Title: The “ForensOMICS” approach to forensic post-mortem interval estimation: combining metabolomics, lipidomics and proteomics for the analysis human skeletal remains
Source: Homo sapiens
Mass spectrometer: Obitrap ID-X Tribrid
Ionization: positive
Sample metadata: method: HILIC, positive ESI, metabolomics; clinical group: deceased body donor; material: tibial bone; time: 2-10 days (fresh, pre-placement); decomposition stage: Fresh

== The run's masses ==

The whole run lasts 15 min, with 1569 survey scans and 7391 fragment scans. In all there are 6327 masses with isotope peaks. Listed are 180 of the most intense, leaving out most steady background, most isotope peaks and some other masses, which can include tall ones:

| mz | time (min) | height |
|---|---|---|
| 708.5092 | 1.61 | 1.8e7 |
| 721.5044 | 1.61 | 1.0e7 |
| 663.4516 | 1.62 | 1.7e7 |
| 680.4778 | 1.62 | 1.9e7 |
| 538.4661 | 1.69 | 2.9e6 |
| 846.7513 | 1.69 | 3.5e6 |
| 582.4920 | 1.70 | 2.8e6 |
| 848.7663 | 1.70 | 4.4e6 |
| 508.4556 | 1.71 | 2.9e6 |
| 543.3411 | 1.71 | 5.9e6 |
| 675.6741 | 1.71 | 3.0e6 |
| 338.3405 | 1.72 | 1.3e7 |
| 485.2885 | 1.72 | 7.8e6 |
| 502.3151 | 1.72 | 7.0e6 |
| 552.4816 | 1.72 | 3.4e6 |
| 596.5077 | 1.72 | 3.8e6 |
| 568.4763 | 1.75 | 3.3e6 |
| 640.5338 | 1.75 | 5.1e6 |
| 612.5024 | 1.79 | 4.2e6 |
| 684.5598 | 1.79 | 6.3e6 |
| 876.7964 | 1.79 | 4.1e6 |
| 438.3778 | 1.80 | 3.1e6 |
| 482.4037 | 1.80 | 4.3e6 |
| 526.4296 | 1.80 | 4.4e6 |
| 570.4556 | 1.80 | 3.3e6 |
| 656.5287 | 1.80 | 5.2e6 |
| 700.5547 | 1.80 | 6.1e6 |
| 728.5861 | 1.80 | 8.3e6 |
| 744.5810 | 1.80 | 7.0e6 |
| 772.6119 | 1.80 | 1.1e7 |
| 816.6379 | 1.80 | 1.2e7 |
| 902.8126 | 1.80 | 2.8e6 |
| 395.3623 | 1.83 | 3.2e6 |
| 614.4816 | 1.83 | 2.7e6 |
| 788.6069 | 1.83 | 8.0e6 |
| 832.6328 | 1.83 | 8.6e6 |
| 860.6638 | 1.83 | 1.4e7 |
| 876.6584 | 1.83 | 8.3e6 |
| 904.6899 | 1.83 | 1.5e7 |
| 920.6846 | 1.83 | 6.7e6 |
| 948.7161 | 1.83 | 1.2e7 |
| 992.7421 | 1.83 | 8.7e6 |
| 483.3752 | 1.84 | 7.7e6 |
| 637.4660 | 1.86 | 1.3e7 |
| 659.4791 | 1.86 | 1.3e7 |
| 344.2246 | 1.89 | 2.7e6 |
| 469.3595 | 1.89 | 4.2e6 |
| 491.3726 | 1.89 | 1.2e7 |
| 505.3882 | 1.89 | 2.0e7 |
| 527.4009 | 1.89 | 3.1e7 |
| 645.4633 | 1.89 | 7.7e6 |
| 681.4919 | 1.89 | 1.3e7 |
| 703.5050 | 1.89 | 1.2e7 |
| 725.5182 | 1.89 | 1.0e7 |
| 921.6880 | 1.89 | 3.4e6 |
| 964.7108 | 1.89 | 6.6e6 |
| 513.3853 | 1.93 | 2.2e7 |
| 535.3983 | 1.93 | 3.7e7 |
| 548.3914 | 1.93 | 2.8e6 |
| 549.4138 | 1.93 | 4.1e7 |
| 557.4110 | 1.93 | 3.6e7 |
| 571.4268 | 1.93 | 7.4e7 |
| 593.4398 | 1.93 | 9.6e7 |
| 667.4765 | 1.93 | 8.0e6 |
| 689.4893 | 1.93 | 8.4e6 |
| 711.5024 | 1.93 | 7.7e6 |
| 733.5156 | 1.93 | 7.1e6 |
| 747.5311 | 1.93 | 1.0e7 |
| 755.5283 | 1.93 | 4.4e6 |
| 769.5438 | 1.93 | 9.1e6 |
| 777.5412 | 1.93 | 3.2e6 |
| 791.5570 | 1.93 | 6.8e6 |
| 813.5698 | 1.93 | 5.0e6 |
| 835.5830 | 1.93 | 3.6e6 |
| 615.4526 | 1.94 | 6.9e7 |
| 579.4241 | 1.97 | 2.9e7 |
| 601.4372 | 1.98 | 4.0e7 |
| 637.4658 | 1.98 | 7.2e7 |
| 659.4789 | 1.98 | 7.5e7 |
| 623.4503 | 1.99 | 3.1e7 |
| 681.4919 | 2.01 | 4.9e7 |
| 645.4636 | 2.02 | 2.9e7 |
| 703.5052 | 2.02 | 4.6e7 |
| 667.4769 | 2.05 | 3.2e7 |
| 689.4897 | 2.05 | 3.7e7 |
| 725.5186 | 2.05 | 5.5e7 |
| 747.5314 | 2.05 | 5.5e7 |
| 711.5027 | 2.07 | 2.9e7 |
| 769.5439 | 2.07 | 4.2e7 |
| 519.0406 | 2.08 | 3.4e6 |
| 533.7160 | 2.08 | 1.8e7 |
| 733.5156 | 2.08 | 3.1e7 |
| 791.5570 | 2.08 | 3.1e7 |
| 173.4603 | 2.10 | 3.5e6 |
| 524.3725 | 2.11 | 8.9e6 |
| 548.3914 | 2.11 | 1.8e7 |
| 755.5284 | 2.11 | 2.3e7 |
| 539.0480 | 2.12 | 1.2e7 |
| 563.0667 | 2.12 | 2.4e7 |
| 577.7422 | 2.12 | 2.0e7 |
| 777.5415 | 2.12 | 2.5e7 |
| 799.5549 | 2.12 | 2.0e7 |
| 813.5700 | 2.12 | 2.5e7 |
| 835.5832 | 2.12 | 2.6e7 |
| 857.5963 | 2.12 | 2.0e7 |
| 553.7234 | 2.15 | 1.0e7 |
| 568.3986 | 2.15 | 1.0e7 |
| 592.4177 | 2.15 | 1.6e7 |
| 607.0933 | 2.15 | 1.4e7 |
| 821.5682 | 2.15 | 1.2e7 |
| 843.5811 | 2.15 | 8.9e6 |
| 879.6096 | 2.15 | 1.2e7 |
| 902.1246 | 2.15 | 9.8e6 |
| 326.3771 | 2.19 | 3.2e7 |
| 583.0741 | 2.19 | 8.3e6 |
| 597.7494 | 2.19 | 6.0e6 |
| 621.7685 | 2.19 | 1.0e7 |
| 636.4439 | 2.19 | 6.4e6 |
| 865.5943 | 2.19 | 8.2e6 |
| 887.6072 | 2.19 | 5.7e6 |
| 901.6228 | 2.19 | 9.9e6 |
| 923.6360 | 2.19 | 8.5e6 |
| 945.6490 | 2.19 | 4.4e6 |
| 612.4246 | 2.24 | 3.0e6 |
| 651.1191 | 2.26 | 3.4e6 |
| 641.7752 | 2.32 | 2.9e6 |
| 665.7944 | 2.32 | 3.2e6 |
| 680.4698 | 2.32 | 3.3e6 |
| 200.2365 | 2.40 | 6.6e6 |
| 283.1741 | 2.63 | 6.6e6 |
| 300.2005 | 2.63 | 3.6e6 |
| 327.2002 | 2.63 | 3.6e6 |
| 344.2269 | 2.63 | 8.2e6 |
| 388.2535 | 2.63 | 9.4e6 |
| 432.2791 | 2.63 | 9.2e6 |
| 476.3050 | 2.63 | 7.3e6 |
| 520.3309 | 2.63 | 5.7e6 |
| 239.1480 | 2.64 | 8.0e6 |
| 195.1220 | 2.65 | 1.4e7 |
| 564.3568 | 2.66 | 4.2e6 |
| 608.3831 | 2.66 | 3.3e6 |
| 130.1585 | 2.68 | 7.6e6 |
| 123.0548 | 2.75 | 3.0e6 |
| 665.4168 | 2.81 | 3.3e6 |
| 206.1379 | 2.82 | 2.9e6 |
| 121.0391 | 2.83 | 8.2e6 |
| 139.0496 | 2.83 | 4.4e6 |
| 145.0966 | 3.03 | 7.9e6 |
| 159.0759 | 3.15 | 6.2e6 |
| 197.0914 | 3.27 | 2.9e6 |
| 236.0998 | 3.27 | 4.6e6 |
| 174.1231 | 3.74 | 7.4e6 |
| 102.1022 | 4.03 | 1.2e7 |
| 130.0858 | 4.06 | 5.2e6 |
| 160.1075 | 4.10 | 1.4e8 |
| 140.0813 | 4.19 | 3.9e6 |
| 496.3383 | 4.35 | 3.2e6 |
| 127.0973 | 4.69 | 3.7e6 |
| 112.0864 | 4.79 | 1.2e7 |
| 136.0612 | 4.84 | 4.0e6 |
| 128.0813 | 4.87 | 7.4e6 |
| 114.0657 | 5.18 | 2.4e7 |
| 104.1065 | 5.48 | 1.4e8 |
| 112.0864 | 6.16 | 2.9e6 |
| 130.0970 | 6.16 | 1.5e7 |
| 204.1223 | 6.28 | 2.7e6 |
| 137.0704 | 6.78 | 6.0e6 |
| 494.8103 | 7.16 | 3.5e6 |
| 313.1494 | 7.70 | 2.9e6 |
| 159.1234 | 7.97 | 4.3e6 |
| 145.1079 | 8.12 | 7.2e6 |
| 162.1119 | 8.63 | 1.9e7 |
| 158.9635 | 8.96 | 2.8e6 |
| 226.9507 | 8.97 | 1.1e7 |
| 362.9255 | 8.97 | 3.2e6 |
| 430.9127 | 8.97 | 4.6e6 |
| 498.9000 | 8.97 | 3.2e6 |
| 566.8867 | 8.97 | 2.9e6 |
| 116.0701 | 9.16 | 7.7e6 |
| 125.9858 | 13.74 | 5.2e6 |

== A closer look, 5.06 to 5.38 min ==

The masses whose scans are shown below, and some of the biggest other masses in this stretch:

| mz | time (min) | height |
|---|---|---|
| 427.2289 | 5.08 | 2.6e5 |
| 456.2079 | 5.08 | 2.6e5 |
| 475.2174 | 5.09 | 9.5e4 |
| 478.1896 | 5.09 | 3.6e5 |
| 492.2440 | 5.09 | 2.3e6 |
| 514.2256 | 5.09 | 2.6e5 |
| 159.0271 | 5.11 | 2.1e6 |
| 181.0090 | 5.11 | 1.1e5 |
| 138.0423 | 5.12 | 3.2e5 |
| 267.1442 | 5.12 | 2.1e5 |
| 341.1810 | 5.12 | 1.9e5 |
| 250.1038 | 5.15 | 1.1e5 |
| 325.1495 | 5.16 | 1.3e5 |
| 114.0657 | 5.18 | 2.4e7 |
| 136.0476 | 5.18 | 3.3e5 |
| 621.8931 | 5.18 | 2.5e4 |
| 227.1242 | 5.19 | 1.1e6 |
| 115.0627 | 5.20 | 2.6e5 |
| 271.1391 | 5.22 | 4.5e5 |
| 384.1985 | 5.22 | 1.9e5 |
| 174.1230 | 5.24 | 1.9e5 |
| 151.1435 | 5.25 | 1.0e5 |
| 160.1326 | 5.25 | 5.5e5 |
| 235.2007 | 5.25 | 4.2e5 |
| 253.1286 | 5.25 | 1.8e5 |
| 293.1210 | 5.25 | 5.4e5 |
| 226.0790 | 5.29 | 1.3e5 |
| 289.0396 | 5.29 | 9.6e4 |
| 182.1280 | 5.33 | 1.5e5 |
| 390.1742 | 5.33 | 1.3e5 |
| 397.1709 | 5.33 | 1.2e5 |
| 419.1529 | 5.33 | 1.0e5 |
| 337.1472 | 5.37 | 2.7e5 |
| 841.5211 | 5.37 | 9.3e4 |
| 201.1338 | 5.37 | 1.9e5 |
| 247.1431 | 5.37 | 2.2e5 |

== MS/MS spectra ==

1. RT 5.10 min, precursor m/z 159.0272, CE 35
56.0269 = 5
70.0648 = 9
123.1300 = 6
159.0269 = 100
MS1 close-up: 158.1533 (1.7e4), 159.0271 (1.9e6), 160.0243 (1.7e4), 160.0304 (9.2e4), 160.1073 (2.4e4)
Ion formula C5H4N4NaO+; adduct and structure open. Another ion of the same compound would help confirm this.

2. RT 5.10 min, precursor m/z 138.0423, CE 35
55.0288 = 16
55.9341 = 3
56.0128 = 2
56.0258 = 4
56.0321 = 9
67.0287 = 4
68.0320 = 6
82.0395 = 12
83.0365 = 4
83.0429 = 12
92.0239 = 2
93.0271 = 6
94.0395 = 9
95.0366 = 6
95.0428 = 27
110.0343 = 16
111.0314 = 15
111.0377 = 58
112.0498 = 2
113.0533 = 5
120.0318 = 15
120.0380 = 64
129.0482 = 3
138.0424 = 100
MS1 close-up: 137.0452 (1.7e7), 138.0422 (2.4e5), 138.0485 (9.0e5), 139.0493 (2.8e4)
Formula: undetermined. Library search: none. The spectrum may be mixed.

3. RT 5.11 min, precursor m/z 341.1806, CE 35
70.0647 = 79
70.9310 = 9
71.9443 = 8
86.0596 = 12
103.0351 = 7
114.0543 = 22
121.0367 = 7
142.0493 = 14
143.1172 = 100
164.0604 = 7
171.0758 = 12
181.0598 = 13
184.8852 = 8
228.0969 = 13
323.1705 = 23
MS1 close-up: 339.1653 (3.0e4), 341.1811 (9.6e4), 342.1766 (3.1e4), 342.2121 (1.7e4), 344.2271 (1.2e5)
Neutral losses: H2O to 323.1705. Assigned ions: 143.1172 C7H15N2O+, 70.0647 C4H8N+. Ion formula probably C15H25N4O5+. Confidence 0.68.

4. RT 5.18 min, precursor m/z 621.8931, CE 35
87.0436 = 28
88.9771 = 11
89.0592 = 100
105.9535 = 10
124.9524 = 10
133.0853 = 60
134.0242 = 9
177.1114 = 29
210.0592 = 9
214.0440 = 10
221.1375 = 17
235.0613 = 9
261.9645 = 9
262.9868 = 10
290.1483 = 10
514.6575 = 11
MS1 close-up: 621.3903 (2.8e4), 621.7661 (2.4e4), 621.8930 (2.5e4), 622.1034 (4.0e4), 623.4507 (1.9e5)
Formula: undetermined. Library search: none. The spectrum may be mixed.

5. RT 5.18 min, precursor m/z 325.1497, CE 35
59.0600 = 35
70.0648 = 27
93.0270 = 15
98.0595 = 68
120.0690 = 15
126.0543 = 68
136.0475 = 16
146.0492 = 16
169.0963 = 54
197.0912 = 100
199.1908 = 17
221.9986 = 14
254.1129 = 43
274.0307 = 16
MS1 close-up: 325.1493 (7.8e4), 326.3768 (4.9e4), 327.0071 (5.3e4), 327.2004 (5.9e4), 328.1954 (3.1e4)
Assigned ions: 197.0912 C9H13N2O3+, 169.0963 C8H13N2O2+, 126.0543 C6H8NO2+, 98.0595 C5H8NO+. Ion formula C14H21N4O5+; adduct and structure open. Confidence 0.93.

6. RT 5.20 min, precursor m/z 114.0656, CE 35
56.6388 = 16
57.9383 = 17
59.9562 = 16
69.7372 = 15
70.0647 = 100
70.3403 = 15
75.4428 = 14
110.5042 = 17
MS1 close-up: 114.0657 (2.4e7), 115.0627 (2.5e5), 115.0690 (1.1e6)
Ion formula C4H8N3O+; adduct and structure open. Possibly formed in the source. Some main peaks are unassigned, so the spectrum may be mixed.

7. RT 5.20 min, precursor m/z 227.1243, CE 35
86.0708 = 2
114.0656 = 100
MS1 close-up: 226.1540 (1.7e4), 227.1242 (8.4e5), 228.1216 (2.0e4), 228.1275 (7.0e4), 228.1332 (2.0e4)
Comes out with scan 6, and together they fit one molecule, C4H7N3O, as [M+H]+ there and [2M+H]+ here. That would make the ion C8H15N6O2+.

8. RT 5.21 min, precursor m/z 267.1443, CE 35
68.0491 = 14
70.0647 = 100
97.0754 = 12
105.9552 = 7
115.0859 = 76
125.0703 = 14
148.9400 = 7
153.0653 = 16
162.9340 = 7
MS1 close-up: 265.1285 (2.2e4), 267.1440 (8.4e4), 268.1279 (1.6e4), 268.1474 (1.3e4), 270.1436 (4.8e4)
Assigned ions: 153.0653 C7H9N2O2+, 115.0859 C5H11N2O+, 70.0647 C4H8N+, 68.0491 C4H6N+. Likely formula C12H18N4O3 ([M+H]+, ion C12H19N4O3+). Confidence 0.89. Likely class: Carboxylic acids and derivatives.

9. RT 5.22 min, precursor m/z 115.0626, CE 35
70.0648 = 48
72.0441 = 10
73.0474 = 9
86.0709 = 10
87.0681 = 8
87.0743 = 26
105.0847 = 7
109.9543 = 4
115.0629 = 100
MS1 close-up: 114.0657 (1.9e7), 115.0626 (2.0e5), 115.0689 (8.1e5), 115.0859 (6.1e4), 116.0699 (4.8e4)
Formula: undetermined. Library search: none. The spectrum may be mixed.

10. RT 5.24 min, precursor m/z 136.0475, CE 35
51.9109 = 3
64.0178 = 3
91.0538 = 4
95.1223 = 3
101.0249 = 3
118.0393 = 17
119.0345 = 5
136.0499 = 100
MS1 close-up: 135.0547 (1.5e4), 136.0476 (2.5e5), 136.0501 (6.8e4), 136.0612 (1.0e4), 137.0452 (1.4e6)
Comes out with scan 6, and together they fit one molecule, C4H7N3O, as [M+H]+ there and [M+Na]+ here. Going by this scan only: Formula: undetermined. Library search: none.

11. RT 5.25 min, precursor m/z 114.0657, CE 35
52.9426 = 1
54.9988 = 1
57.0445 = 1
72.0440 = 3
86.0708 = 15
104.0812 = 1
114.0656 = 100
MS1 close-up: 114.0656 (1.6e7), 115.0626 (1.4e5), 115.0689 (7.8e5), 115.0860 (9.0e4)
Ion formula C4H8N3O+; adduct and structure open. Possibly formed in the source. Confidence 1.00.

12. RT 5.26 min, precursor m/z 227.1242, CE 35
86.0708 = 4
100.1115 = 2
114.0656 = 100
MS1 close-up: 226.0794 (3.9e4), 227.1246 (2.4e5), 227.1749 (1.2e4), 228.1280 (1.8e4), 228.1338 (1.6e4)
Appears at about the same time as scan 6, and together they fit one molecule, C4H7N3O, as [M+H]+ there and [2M+H]+ here. The ion is then C8H15N6O2+.

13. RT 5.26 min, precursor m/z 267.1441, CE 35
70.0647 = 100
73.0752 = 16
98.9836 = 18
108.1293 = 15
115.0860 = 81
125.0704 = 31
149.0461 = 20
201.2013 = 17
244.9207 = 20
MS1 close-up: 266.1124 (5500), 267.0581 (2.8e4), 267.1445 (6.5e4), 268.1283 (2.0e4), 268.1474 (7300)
Likely formula C12H18N4O3 ([M+H]+, ion C12H19N4O3+). Confidence 0.85.

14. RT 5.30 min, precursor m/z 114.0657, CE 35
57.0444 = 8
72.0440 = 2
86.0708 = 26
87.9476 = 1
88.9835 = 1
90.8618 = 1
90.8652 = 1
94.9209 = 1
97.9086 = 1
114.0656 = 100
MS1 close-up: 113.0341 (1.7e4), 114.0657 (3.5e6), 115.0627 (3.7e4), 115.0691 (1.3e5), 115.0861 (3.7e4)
Likely formula C4H7N3O ([M+H]+, ion C4H8N3O+). Confidence 0.96.
Candidates for C4H7N3O [M+H]+, with the chance of each:
  2-amino-3-methylimidazol-4-ol, Cn1c(O)cnc1N 6%
  Creatinine, CN1CC(=O)NC1=N 5%
  not listed 89%

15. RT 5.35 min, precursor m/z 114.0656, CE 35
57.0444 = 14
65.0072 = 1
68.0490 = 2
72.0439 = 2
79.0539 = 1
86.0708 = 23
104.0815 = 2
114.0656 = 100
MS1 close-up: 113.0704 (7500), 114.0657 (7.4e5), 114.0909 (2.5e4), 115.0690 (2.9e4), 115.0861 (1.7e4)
Likely formula C4H7N3O ([M+H]+, ion C4H8N3O+). Confidence 0.96.
Candidates for C4H7N3O [M+H]+, with the chance of each:
  2-amino-3-methylimidazol-4-ol, Cn1c(O)cnc1N 12%
  Creatinine, CN1CC(=O)NC1=N 5%
  not listed 83%

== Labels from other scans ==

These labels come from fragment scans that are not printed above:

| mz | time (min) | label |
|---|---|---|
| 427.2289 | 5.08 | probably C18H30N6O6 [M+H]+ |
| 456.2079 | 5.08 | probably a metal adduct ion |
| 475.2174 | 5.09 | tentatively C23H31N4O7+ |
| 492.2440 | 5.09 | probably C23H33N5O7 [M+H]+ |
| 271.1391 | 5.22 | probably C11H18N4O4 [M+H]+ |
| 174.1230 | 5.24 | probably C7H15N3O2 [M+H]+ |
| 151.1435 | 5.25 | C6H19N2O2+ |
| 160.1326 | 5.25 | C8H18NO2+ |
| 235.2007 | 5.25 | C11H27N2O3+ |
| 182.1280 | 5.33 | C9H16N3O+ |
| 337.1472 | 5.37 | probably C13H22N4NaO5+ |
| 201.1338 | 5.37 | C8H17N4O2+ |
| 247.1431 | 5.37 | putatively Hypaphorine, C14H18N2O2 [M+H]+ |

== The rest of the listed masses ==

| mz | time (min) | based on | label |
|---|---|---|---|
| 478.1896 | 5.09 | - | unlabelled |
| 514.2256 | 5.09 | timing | probably [M+Na]+ of the molecule that gives 492.2440 (C23H33N5O7) |
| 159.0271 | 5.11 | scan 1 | probably C5H4N4NaO+ |
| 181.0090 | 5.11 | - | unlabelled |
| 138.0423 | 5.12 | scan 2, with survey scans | probably an isotope peak of 137.0453 |
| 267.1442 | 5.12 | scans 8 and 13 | probably C12H18N4O3 [M+H]+ |
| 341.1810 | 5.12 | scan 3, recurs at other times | tentatively C15H25N4O5+ (perhaps background, or a peak's tail) |
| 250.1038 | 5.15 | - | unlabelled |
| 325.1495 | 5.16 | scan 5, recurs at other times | C14H21N4O5+ (perhaps background, or a peak's tail) |
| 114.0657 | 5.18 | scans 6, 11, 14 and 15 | probably C4H7N3O [M+H]+ |
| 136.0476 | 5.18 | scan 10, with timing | probably [M+Na]+ of the molecule that gives 114.0657 (C4H7N3O) |
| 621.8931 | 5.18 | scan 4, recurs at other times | unlabelled (perhaps background, or a peak's tail) |
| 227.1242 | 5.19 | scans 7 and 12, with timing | probably [2M+H]+ of the molecule that gives 114.0657 (C4H7N3O) |
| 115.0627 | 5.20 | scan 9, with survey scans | probably an isotope peak of 114.0657 |
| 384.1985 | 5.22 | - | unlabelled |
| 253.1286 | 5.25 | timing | probably [M+H-H2O]+ of the molecule that gives 271.1391 (C11H18N4O4) |
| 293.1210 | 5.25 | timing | probably [M+Na]+ of the molecule that gives 271.1391 (C11H18N4O4) |
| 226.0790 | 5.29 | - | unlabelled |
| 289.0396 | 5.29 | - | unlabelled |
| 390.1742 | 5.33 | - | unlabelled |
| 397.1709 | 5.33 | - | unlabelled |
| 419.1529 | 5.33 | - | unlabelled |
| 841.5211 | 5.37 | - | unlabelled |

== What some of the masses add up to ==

- At 5.09 min, 2 masses probably come from one molecule, C23H33N5O7: 492.2440 [M+H]+ and 514.2256 [M+Na]+.
- At 5.18 min, 3 masses probably come from one molecule, C4H7N3O: 114.0657 [M+H]+, 136.0476 [M+Na]+ and 227.1242 [2M+H]+.
- At 5.22 min, 3 masses probably come from one molecule, C11H18N4O4: 271.1391 [M+H]+, 293.1210 [M+Na]+ and 253.1286 [M+H-H2O]+.